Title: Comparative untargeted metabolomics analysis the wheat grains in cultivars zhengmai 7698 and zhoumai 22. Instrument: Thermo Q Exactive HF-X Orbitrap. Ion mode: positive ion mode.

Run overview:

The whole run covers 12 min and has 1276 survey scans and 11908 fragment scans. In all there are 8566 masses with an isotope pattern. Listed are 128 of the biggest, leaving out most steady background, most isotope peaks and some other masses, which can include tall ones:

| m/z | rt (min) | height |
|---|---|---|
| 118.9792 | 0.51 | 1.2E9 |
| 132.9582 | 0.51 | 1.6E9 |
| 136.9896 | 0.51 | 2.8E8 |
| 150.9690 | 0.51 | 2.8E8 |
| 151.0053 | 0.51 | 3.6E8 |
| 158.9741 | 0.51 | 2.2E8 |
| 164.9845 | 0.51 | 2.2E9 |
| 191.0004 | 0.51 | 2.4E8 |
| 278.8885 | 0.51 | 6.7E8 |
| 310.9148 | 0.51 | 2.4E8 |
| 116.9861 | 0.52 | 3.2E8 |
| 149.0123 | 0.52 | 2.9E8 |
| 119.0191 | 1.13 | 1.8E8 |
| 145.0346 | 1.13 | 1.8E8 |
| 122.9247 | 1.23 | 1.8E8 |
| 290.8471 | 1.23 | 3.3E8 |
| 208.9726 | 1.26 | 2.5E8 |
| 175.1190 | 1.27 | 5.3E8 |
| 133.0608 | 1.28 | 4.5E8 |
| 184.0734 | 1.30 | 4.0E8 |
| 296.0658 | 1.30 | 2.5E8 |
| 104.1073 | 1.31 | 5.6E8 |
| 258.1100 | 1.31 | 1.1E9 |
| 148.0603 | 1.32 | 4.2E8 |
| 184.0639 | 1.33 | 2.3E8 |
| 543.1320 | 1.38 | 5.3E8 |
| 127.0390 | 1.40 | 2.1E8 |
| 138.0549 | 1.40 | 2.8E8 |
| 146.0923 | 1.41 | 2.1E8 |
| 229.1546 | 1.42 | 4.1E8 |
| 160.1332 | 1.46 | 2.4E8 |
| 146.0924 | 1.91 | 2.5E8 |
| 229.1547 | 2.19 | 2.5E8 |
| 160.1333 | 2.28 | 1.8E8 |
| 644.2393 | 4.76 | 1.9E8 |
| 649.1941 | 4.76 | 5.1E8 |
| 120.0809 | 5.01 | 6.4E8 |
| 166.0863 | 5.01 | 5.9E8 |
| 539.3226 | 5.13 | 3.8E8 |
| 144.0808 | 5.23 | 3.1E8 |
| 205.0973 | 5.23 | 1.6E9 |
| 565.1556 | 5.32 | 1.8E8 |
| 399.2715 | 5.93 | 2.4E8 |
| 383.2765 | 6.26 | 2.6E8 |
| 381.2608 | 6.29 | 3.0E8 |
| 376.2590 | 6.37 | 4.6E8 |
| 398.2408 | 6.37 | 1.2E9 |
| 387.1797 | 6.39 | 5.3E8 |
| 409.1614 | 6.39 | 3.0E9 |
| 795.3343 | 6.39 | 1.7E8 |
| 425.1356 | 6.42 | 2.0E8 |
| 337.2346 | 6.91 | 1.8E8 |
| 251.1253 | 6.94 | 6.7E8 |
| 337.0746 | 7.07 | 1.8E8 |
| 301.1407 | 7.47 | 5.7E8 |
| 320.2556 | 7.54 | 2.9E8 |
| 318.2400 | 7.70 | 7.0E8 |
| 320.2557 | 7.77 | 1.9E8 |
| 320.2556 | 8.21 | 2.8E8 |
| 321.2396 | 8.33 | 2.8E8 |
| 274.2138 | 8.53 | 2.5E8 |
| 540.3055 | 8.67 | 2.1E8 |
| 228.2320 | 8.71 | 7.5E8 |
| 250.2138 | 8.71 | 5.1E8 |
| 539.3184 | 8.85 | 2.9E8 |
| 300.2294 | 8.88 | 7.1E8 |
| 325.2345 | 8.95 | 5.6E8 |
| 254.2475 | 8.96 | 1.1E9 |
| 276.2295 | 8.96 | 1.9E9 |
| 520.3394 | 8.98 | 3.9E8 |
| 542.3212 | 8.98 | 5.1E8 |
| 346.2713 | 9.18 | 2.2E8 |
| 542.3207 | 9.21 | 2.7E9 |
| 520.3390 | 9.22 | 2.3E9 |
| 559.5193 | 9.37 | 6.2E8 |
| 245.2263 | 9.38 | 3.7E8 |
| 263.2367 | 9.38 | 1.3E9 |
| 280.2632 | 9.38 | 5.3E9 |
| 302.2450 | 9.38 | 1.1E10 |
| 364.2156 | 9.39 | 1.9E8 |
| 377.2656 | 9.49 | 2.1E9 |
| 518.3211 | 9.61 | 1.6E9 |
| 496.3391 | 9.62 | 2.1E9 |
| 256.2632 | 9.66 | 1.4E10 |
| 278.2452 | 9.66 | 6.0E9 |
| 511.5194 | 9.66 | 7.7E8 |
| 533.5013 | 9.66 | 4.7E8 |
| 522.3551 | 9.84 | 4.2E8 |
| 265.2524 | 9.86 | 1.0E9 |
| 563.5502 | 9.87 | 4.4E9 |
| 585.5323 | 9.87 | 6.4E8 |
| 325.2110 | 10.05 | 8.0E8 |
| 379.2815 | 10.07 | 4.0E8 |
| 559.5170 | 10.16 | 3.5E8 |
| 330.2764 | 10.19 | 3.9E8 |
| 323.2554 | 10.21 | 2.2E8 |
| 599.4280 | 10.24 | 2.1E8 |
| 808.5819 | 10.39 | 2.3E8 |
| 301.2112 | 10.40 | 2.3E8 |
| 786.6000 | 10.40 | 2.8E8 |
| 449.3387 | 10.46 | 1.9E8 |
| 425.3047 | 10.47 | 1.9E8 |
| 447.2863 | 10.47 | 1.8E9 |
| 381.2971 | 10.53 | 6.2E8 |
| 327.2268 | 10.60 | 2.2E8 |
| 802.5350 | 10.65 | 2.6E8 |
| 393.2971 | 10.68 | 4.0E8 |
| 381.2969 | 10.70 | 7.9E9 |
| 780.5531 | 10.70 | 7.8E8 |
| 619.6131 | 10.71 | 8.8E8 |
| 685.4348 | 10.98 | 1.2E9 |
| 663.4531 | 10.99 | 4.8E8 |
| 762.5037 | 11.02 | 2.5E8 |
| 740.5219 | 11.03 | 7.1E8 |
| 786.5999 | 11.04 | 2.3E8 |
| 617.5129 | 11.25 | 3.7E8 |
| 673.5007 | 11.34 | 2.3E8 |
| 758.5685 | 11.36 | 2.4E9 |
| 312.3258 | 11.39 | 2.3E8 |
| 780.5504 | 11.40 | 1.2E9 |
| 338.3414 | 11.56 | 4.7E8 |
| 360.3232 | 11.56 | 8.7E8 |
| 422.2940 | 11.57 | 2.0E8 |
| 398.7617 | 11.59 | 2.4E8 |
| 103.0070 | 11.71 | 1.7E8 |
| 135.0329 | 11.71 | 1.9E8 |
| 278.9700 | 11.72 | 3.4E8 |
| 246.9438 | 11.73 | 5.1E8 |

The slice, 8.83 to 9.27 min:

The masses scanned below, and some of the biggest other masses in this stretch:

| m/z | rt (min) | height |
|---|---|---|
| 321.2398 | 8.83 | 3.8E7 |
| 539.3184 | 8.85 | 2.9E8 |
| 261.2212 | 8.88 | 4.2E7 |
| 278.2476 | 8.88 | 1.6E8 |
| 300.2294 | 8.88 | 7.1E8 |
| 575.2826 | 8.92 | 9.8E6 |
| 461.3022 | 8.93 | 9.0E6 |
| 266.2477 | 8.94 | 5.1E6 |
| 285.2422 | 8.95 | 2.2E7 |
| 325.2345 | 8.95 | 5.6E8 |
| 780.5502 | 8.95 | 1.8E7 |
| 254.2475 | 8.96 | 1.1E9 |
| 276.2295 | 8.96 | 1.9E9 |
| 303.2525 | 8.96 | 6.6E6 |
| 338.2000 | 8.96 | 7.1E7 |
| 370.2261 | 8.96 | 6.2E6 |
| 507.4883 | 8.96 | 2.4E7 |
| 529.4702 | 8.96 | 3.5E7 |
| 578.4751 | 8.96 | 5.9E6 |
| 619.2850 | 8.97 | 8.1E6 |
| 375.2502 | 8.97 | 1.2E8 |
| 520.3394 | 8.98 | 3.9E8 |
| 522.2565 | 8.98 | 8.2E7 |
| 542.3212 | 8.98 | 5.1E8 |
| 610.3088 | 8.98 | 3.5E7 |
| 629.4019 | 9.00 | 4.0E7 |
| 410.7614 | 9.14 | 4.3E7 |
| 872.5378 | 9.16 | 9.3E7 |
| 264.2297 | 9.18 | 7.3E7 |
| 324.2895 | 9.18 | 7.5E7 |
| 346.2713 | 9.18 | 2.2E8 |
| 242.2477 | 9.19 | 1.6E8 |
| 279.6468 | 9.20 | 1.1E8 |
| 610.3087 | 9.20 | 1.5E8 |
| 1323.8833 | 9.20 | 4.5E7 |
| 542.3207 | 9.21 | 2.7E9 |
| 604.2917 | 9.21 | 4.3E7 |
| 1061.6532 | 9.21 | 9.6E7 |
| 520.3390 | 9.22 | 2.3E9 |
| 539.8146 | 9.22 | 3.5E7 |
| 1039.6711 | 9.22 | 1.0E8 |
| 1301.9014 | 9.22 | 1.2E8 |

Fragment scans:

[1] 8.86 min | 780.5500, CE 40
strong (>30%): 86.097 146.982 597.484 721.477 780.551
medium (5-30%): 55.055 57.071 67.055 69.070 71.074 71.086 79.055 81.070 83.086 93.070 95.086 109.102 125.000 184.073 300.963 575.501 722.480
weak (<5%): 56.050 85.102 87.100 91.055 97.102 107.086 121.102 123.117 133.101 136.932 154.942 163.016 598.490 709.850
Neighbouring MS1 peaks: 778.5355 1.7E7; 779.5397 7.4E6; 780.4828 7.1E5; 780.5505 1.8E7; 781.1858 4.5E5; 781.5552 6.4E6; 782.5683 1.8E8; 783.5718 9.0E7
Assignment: C42H80NNaO8P+; most likely C42H80NO8P as [M+Na]+. No structure assigned. Likely class: Glycerophospholipids.
Peaks:
- m/z 55.055 C4H7+
- m/z 57.071 C4H9+
- m/z 67.055 C5H7+
- m/z 69.070 C5H9+
- m/z 71.086 C5H11+
- m/z 79.055 C6H7+
- m/z 81.070 C6H9+
- m/z 83.086 C6H11+
- m/z 86.097 C5H12N+
- m/z 93.070 C7H9+
- m/z 95.086 C7H11+
- m/z 109.102 C8H13+
- m/z 146.982 C2H5NaO4P+
- m/z 575.501 C35H68NaO4+
- m/z 721.477 C39H71NaO8P+ (loss of C3H9N)
- m/z 780.551 C42H80NNaO8P+ (precursor)

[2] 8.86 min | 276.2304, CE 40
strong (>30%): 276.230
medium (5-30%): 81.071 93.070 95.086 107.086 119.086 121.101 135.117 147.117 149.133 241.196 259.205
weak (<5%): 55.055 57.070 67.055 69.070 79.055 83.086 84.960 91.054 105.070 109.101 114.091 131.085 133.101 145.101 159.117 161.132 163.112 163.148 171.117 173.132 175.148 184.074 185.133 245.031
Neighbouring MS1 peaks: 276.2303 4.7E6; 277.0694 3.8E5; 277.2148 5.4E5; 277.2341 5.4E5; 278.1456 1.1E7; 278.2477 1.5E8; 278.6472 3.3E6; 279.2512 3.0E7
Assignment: A weak lead: FA 16:1 amide, C16H31NO, [M+Na]+. This ion alone may not settle the call.
Peaks:
- m/z 55.055 C4H7+
- m/z 57.070 C4H9+
- m/z 67.055 C5H7+
- m/z 69.070 C5H9+
- m/z 79.055 C6H7+
- m/z 81.071 C6H9+ (loss of C10H22NNaO)
- m/z 83.086 C6H11+ (loss of C10H20NNaO)
- m/z 91.054 C7H7+
- m/z 93.070 C7H9+
- m/z 95.086 C7H11+ (loss of C9H20NNaO)
- m/z 105.070 C8H9+
- m/z 107.086 C8H11+
- m/z 109.101 C8H13+ (loss of C8H18NNaO)
- m/z 114.091 C6H12NO+ (loss of C10H19Na)
- m/z 119.086 C9H11+
- m/z 121.101 C9H13+
- m/z 133.101 C10H13+
- m/z 135.117 C10H15+
- m/z 147.117 C11H15+
- m/z 149.133 C11H17+
- m/z 163.148 C12H19+
- m/z 175.148 C13H19+
- m/z 259.205 C16H28NaO+ (loss of NH3)
- m/z 276.230 C16H31NNaO+ (precursor)

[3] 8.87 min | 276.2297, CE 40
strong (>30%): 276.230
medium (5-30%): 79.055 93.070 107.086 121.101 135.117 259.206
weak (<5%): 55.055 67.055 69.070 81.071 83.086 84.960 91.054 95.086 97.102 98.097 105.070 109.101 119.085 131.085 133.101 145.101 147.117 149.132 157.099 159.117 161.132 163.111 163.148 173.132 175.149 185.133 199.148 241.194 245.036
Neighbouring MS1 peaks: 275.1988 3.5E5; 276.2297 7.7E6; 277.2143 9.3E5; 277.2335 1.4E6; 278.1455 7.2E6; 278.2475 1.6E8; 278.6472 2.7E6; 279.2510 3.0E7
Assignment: A weak lead: FA 16:1 amide, C16H31NO, [M+Na]+. This ion alone may not settle the call.
Peaks:
- m/z 55.055 C4H7+
- m/z 67.055 C5H7+
- m/z 69.070 C5H9+
- m/z 79.055 C6H7+
- m/z 81.071 C6H9+ (loss of C10H22NNaO)
- m/z 83.086 C6H11+ (loss of C10H20NNaO)
- m/z 91.054 C7H7+
- m/z 93.070 C7H9+
- m/z 95.086 C7H11+ (loss of C9H20NNaO)
- m/z 97.102 C7H13+ (loss of C9H18NNaO)
- m/z 98.097 C6H12N+ (loss of C10H19NaO)
- m/z 105.070 C8H9+
- m/z 107.086 C8H11+
- m/z 109.101 C8H13+ (loss of C8H18NNaO)
- m/z 119.085 C9H11+
- m/z 121.101 C9H13+
- m/z 133.101 C10H13+
- m/z 135.117 C10H15+
- m/z 147.117 C11H15+
- m/z 149.132 C11H17+
- m/z 163.148 C12H19+
- m/z 175.149 C13H19+
- m/z 276.230 C16H31NNaO+ (precursor)

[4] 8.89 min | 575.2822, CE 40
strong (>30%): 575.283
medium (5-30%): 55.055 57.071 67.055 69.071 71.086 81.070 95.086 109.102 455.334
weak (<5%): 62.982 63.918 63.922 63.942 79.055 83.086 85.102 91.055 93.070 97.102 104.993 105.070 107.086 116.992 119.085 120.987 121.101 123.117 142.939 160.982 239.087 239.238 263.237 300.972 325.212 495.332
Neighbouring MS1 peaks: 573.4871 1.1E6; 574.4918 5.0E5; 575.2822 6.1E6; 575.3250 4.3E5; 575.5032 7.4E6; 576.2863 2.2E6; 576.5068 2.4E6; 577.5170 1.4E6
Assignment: Fragments with one fitting formula: 123.117 C9H15+, 121.101 C9H13+, 119.085 C9H11+, 109.102 C8H13+, 107.086 C8H11+, 105.070 C8H9+, 97.102 C7H13+, 95.086 C7H11+, 93.070 C7H9+, 91.055 C7H7+, 85.102 C6H13+, 83.086 C6H11+, 81.070 C6H9+, 79.055 C6H7+, 71.086 C5H11+, 69.071 C5H9+, 67.055 C5H7+, 57.071 C4H9+, 55.055 C4H7+. Commonly read as 91.055 (benzyl or tropylium), though other structures fit. The spectrum may be mixed.

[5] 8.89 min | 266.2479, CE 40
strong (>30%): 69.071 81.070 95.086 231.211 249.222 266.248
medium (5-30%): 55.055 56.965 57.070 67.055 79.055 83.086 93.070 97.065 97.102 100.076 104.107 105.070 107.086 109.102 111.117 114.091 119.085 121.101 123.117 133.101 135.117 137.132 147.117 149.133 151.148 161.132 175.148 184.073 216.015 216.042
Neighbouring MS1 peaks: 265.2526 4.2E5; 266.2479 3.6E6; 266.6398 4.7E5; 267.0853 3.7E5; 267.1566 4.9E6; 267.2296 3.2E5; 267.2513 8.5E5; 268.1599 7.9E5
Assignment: Composition C17H32NO+; not identified further.
Peaks:
- m/z 55.055 C4H7+
- m/z 57.070 C4H9+
- m/z 67.055 C5H7+ (loss of C12H25NO)
- m/z 69.071 C5H9+ (loss of C12H23NO)
- m/z 79.055 C6H7+ (loss of C11H25NO)
- m/z 81.070 C6H9+ (loss of C11H23NO)
- m/z 83.086 C6H11+ (loss of C11H21NO)
- m/z 93.070 C7H9+ (loss of C10H23NO)
- m/z 95.086 C7H11+ (loss of C10H21NO)
- m/z 97.065 C6H9O+ (loss of C11H23N)
- m/z 97.102 C7H13+ (loss of C10H19NO)
- m/z 100.076 C5H10NO+ (loss of C12H22)
- m/z 104.107 C5H14NO+ (loss of C12H18)
- m/z 105.070 C8H9+
- m/z 107.086 C8H11+ (loss of C9H21NO)
- m/z 109.102 C8H13+ (loss of C9H19NO)
- m/z 111.117 C8H15+ (loss of C9H17NO)
- m/z 114.091 C6H12NO+ (loss of C11H20)
- m/z 119.085 C9H11+
- m/z 121.101 C9H13+ (loss of C8H19NO)
- m/z 123.117 C9H15+ (loss of C8H17NO)
- m/z 133.101 C10H13+
- m/z 135.117 C10H15+ (loss of C7H17NO)
- m/z 137.132 C10H17+ (loss of C7H15NO)
- m/z 149.133 C11H17+ (loss of C6H15NO)
- m/z 151.148 C11H19+ (loss of C6H13NO)
- m/z 231.211 C17H27+ (loss of H2O + NH3)
- m/z 249.222 C17H29O+ (loss of NH3)
- m/z 266.248 C17H32NO+ (precursor)

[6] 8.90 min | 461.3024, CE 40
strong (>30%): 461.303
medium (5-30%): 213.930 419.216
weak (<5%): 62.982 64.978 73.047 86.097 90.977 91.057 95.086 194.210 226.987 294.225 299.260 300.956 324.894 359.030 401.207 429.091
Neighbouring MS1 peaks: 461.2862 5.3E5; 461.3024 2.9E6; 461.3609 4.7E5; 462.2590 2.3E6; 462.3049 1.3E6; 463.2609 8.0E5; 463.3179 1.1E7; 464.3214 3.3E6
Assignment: Fragments with one fitting formula: 95.086 C7H11+, 86.097 C5H12N+.

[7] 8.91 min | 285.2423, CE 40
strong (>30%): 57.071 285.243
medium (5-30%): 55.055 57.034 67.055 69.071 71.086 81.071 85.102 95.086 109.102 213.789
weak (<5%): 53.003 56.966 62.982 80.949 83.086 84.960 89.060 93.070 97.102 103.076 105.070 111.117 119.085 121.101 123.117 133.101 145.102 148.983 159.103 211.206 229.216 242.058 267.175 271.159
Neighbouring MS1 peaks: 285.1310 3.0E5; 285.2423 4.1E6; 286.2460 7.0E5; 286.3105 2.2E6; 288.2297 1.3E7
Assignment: Composition C17H33O3+; not identified further. Likely class: Glycerolipids.
Peaks:
- m/z 53.003 C3HO+
- m/z 55.055 C4H7+
- m/z 57.034 C3H5O+
- m/z 57.071 C4H9+
- m/z 67.055 C5H7+
- m/z 69.071 C5H9+
- m/z 71.086 C5H11+
- m/z 81.071 C6H9+
- m/z 83.086 C6H11+
- m/z 85.102 C6H13+
- m/z 93.070 C7H9+
- m/z 95.086 C7H11+ (loss of C10H22O3)
- m/z 97.102 C7H13+ (loss of C10H20O3)
- m/z 103.076 C5H11O2+ (loss of C12H22O)
- m/z 109.102 C8H13+ (loss of C9H20O3)
- m/z 111.117 C8H15+ (loss of C9H18O3)
- m/z 119.085 C9H11+
- m/z 123.117 C9H15+ (loss of C8H18O3)
- m/z 211.206 C14H27O+ (loss of C3H6O2)
- m/z 229.216 C14H29O2+ (loss of C3H4O)
- m/z 285.243 C17H33O3+ (precursor)

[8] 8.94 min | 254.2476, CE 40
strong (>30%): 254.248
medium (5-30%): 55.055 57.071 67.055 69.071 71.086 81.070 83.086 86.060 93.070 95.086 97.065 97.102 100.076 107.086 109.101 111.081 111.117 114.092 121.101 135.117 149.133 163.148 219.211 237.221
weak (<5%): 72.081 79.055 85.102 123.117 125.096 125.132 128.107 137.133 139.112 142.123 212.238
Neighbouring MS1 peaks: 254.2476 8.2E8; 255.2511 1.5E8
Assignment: Comes out with scan 2, and the two masses fit one molecule, C16H31NO, as [M+Na]+ there and [M+H]+ here. The ion is then C16H32NO+.
Peaks:
- m/z 55.055 C4H7+ (loss of C12H25NO)
- m/z 57.071 C4H9+ (loss of C12H23NO)
- m/z 67.055 C5H7+ (loss of C11H25NO)
- m/z 69.071 C5H9+ (loss of C11H23NO)
- m/z 71.086 C5H11+ (loss of C11H21NO)
- m/z 72.081 C4H10N+ (loss of C12H22O)
- m/z 79.055 C6H7+
- m/z 81.070 C6H9+ (loss of C10H23NO)
- m/z 83.086 C6H11+ (loss of C10H21NO)
- m/z 85.102 C6H13+ (loss of C10H19NO)
- m/z 86.060 C4H8NO+ (loss of C12H24)
- m/z 93.070 C7H9+
- m/z 95.086 C7H11+ (loss of C9H21NO)
- m/z 97.065 C6H9O+ (loss of C10H23N)
- m/z 97.102 C7H13+ (loss of C9H19NO)
- m/z 100.076 C5H10NO+ (loss of C11H22)
- m/z 107.086 C8H11+
- m/z 109.101 C8H13+ (loss of C8H19NO)
- m/z 111.081 C7H11O+ (loss of C9H21N)
- m/z 111.117 C8H15+ (loss of C8H17NO)
- m/z 114.092 C6H12NO+ (loss of C10H20)
- m/z 121.101 C9H13+
- m/z 123.117 C9H15+ (loss of C7H17NO)
- m/z 125.096 C8H13O+ (loss of C8H19N)
- m/z 125.132 C9H17+ (loss of C7H15NO)
- m/z 128.107 C7H14NO+ (loss of C9H18)
- m/z 135.117 C10H15+
- m/z 137.133 C10H17+ (loss of C6H15NO)
- m/z 139.112 C9H15O+ (loss of C7H17N)
- m/z 142.123 C8H16NO+ (loss of C8H16)
- m/z 212.238 C14H30N+ (loss of C2H2O)
- m/z 219.211 C16H27+ (loss of H2O + NH3)
- m/z 237.221 C16H29O+ (loss of NH3)
- m/z 254.248 C16H32NO+ (precursor)

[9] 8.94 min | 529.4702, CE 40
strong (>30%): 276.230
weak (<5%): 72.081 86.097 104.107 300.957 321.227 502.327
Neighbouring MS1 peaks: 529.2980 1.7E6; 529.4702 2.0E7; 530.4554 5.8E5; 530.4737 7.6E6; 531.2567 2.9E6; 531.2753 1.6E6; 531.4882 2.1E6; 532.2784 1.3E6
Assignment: Appears at about the same time as scan 2, and together they fit one molecule, C16H31NO, as [M+Na]+ there and [2M+Na]+ here. A weak lead: FA 16:1 amide, C16H31NO, [2M+Na]+. This ion alone may not settle the call.
Peaks:
- m/z 276.230 C16H31NNaO+

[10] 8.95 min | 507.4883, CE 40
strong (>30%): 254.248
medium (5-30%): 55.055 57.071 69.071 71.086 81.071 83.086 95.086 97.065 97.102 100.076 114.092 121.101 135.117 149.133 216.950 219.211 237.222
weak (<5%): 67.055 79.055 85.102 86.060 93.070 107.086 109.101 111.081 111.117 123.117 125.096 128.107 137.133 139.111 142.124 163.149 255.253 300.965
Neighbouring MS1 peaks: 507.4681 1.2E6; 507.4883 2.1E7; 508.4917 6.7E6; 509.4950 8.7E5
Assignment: Comes out with scan 2, and together they fit one molecule, C16H31NO, as [M+Na]+ there and [2M+H]+ here. That would make the ion C32H63N2O2+.
Peaks:
- m/z 55.055 C4H7+
- m/z 57.071 C4H9+
- m/z 67.055 C5H7+
- m/z 69.071 C5H9+
- m/z 71.086 C5H11+
- m/z 81.071 C6H9+
- m/z 83.086 C6H11+
- m/z 93.070 C7H9+
- m/z 95.086 C7H11+
- m/z 97.065 C6H9O+
- m/z 97.102 C7H13+
- m/z 100.076 C5H10NO+
- m/z 107.086 C8H11+
- m/z 109.101 C8H13+
- m/z 111.081 C7H11O+
- m/z 111.117 C8H15+
- m/z 114.092 C6H12NO+
- m/z 121.101 C9H13+
- m/z 125.096 C8H13O+
- m/z 135.117 C10H15+
- m/z 149.133 C11H17+
- m/z 219.211 C16H27+
- m/z 237.222 C16H29O+
- m/z 254.248 C16H32NO+

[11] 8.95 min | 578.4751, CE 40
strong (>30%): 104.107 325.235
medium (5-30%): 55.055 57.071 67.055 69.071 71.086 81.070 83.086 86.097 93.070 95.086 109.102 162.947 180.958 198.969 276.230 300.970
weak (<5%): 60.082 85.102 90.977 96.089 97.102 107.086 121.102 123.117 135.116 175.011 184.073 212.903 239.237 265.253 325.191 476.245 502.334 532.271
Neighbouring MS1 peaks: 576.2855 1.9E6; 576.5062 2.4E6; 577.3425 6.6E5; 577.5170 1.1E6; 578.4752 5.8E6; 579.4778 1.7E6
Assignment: Fragments with one fitting formula: 109.102 C8H13+, 104.107 C5H14NO+, 95.086 C7H11+, 93.070 C7H9+, 86.097 C5H12N+, 83.086 C6H11+, 81.070 C6H9+, 71.086 C5H11+, 69.071 C5H9+, 67.055 C5H7+, 57.071 C4H9+, 55.055 C4H7+. Commonly read as 104.107 (choline), though other structures fit.

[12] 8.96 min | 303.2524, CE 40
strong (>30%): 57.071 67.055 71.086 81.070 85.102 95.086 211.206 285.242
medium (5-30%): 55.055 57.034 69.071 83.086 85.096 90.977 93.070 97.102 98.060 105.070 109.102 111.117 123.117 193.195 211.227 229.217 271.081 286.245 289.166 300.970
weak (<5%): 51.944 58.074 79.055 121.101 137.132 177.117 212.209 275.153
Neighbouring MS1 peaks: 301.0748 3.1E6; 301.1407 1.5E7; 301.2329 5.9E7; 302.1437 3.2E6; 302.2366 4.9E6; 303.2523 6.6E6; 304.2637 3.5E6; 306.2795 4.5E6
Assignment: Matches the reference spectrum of MG 14:0: C17H34O4, ion [M+H]+.
Peaks:
- m/z 55.055 C4H7+
- m/z 57.034 C3H5O+
- m/z 57.071 C4H9+
- m/z 67.055 C5H7+
- m/z 69.071 C5H9+
- m/z 71.086 C5H11+
- m/z 81.070 C6H9+
- m/z 83.086 C6H11+
- m/z 85.102 C6H13+
- m/z 95.086 C7H11+
- m/z 97.102 C7H13+
- m/z 109.102 C8H13+
- m/z 111.117 C8H15+ (loss of C9H20O4)
- m/z 123.117 C9H15+
- m/z 137.132 C10H17+
- m/z 211.206 C14H27O+ (loss of C3H8O3)
- m/z 229.217 C14H29O2+ (loss of C3H6O2)
- m/z 285.242 C17H33O3+ (loss of H2O)

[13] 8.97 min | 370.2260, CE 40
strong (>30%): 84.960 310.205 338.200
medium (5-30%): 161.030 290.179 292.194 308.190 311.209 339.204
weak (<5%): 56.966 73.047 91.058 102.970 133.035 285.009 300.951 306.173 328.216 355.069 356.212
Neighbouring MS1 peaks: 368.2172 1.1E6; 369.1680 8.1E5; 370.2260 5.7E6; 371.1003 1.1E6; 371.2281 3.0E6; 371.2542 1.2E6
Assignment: Mass differences fit CH4O to 338.200, C2H4O2 to 310.205.

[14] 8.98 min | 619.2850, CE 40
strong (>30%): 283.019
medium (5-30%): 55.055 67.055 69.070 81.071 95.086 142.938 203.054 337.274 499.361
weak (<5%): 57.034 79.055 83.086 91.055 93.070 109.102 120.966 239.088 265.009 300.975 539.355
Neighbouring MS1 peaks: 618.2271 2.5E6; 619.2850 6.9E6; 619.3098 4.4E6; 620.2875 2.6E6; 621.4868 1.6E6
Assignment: Likely the lipid LPI 18:2 (C27H49O12P, [M+Na]+).
Peaks:
- m/z 55.055 C4H7+
- m/z 67.055 C5H7+
- m/z 69.070 C5H9+
- m/z 79.055 C6H7+
- m/z 81.071 C6H9+
- m/z 83.086 C6H11+
- m/z 95.086 C7H11+
- m/z 109.102 C8H13+
- m/z 203.054 C6H12NaO6+
- m/z 283.019 C6H13NaO9P+

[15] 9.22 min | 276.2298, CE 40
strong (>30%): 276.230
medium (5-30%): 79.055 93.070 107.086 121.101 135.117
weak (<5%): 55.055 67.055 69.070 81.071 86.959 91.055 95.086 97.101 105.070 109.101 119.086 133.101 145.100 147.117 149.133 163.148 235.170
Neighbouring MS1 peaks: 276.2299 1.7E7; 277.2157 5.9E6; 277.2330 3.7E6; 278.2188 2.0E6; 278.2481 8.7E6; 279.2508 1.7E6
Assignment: A weak lead: FA 16:1 amide, C16H31NO, [M+Na]+. This ion alone may not settle the call.
Peaks:
- m/z 55.055 C4H7+
- m/z 67.055 C5H7+
- m/z 69.070 C5H9+
- m/z 79.055 C6H7+
- m/z 81.071 C6H9+ (loss of C10H22NNaO)
- m/z 91.055 C7H7+
- m/z 93.070 C7H9+
- m/z 95.086 C7H11+ (loss of C9H20NNaO)
- m/z 97.101 C7H13+ (loss of C9H18NNaO)
- m/z 105.070 C8H9+
- m/z 107.086 C8H11+
- m/z 109.101 C8H13+ (loss of C8H18NNaO)
- m/z 119.086 C9H11+
- m/z 121.101 C9H13+
- m/z 133.101 C10H13+
- m/z 135.117 C10H15+
- m/z 147.117 C11H15+
- m/z 149.133 C11H17+
- m/z 163.148 C12H19+
- m/z 276.230 C16H31NNaO+ (precursor)

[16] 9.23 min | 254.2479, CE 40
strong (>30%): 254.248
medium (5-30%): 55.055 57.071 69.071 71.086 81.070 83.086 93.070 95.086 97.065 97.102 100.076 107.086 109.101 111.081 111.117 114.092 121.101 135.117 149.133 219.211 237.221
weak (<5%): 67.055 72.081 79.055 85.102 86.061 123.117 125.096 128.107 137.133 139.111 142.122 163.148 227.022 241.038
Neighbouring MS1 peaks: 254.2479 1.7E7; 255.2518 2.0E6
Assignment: This mass peaks at the same time as that of scan 2, and together they fit one molecule, C16H31NO, as [M+Na]+ there and [M+H]+ here. The ion is then C16H32NO+.
Peaks:
- m/z 55.055 C4H7+ (loss of C12H25NO)
- m/z 57.071 C4H9+ (loss of C12H23NO)
- m/z 67.055 C5H7+ (loss of C11H25NO)
- m/z 69.071 C5H9+ (loss of C11H23NO)
- m/z 71.086 C5H11+ (loss of C11H21NO)
- m/z 72.081 C4H10N+ (loss of C12H22O)
- m/z 79.055 C6H7+
- m/z 81.070 C6H9+ (loss of C10H23NO)
- m/z 83.086 C6H11+ (loss of C10H21NO)
- m/z 85.102 C6H13+ (loss of C10H19NO)
- m/z 86.061 C4H8NO+ (loss of C12H24)
- m/z 93.070 C7H9+
- m/z 95.086 C7H11+ (loss of C9H21NO)
- m/z 97.065 C6H9O+ (loss of C10H23N)
- m/z 97.102 C7H13+ (loss of C9H19NO)
- m/z 100.076 C5H10NO+ (loss of C11H22)
- m/z 107.086 C8H11+
- m/z 109.101 C8H13+ (loss of C8H19NO)
- m/z 111.081 C7H11O+ (loss of C9H21N)
- m/z 111.117 C8H15+ (loss of C8H17NO)
- m/z 114.092 C6H12NO+ (loss of C10H20)
- m/z 121.101 C9H13+
- m/z 123.117 C9H15+ (loss of C7H17NO)
- m/z 125.096 C8H13O+ (loss of C8H19N)
- m/z 128.107 C7H14NO+ (loss of C9H18)
- m/z 135.117 C10H15+
- m/z 137.133 C10H17+ (loss of C6H15NO)
- m/z 139.111 C9H15O+ (loss of C7H17N)
- m/z 142.122 C8H16NO+ (loss of C8H16)
- m/z 219.211 C16H27+ (loss of H2O + NH3)
- m/z 237.221 C16H29O+ (loss of NH3)
- m/z 254.248 C16H32NO+ (precursor)

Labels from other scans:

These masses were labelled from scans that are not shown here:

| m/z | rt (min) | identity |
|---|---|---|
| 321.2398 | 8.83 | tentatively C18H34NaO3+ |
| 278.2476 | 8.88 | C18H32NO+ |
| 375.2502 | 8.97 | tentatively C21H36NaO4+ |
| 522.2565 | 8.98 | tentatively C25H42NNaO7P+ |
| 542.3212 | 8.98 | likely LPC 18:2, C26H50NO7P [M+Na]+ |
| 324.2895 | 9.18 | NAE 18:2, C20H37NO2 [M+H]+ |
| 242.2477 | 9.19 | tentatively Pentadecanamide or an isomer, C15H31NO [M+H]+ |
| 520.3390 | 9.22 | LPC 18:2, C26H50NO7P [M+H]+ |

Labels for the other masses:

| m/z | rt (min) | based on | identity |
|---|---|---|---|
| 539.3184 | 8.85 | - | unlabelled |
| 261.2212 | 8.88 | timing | probably [M+H-NH3]+ of the molecule that gives 278.2476 (C18H31NO) |
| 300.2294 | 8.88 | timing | probably [M+Na]+ of the molecule that gives 278.2476 (C18H31NO) |
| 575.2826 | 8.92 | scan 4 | unlabelled |
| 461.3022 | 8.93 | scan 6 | unlabelled |
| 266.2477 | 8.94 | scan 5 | C17H32NO+ |
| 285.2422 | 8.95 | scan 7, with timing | probably [M+H-H2O]+ of the molecule that gives 303.2525 (putatively MG 14:0) |
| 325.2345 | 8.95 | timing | probably [M+Na]+ of the molecule that gives 303.2525 (putatively MG 14:0) |
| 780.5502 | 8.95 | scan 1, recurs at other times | probably C42H80NO8P [M+Na]+ (perhaps background, or a peak's tail) |
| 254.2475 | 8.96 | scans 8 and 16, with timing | probably [M+H]+ of the molecule that gives 276.2295 (tentatively FA 16:1 amide), usually a lab contaminant |
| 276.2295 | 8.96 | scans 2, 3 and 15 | tentatively FA 16:1 amide, C16H31NO [M+Na]+, usually a lab contaminant |
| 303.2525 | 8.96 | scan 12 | putatively MG 14:0, C17H34O4 [M+H]+ |
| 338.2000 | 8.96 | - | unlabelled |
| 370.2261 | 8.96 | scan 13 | unlabelled |
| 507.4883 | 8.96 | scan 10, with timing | probably [2M+H]+ of the molecule that gives 276.2295 (tentatively FA 16:1 amide), usually a lab contaminant |
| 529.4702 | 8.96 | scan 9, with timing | probably [2M+Na]+ of the molecule that gives 276.2295 (tentatively FA 16:1 amide), usually a lab contaminant |
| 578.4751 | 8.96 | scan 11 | unlabelled |
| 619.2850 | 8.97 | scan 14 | likely LPI 18:2, C27H49O12P [M+Na]+ |
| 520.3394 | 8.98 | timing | probably [M+H]+ of the molecule that gives 542.3212 (likely LPC 18:2) |
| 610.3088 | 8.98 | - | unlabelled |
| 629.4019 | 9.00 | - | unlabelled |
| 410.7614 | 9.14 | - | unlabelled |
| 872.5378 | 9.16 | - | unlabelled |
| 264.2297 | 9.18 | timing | probably [M+Na]+ of the molecule that gives 242.2477 (tentatively Pentadecanamide or an isomer) |
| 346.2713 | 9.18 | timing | probably [M+Na]+ of the molecule that gives 324.2895 (NAE 18:2) |
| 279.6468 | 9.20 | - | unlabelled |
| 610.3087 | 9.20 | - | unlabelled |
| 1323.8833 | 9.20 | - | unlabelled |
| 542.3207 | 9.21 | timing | probably [M+Na]+ of the molecule that gives 520.3390 (LPC 18:2) |
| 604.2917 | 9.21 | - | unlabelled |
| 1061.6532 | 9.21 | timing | probably [2M+Na]+ of the molecule that gives 520.3390 (LPC 18:2) |
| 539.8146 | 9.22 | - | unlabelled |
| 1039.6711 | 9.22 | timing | probably [2M+H]+ of the molecule that gives 520.3390 (LPC 18:2) |
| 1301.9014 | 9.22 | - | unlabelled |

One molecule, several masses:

- At 8.88 min, 3 masses probably come from one molecule, C18H31NO: 278.2476 [M+H]+, 300.2294 [M+Na]+ and 261.2212 [M+H-NH3]+.
- At 8.96 min, 3 masses probably come from one molecule, putatively MG 14:0 (C17H34O4): 303.2525 [M+H]+, 325.2345 [M+Na]+ and 285.2422 [M+H-H2O]+.
- At 8.96 min, 4 masses probably come from one molecule, tentatively FA 16:1 amide (C16H31NO), usually a lab contaminant: 276.2295 [M+Na]+, 254.2475 [M+H]+, 507.4883 [2M+H]+ and 529.4702 [2M+Na]+.
- At 8.98 min, 2 masses probably come from one molecule, likely LPC 18:2 (C26H50NO7P): 542.3212 [M+Na]+ and 520.3394 [M+H]+.
- At 9.18 min, 2 masses probably come from one molecule, NAE 18:2 (C20H37NO2): 324.2895 [M+H]+ and 346.2713 [M+Na]+.
- At 9.19 min, 2 masses probably come from one molecule, tentatively Pentadecanamide or an isomer (C15H31NO): 242.2477 [M+H]+ and 264.2297 [M+Na]+.
- At 9.22 min, 4 masses probably come from one molecule, LPC 18:2 (C26H50NO7P): 520.3390 [M+H]+, 542.3207 [M+Na]+, 1039.6711 [2M+H]+ and 1061.6532 [2M+Na]+.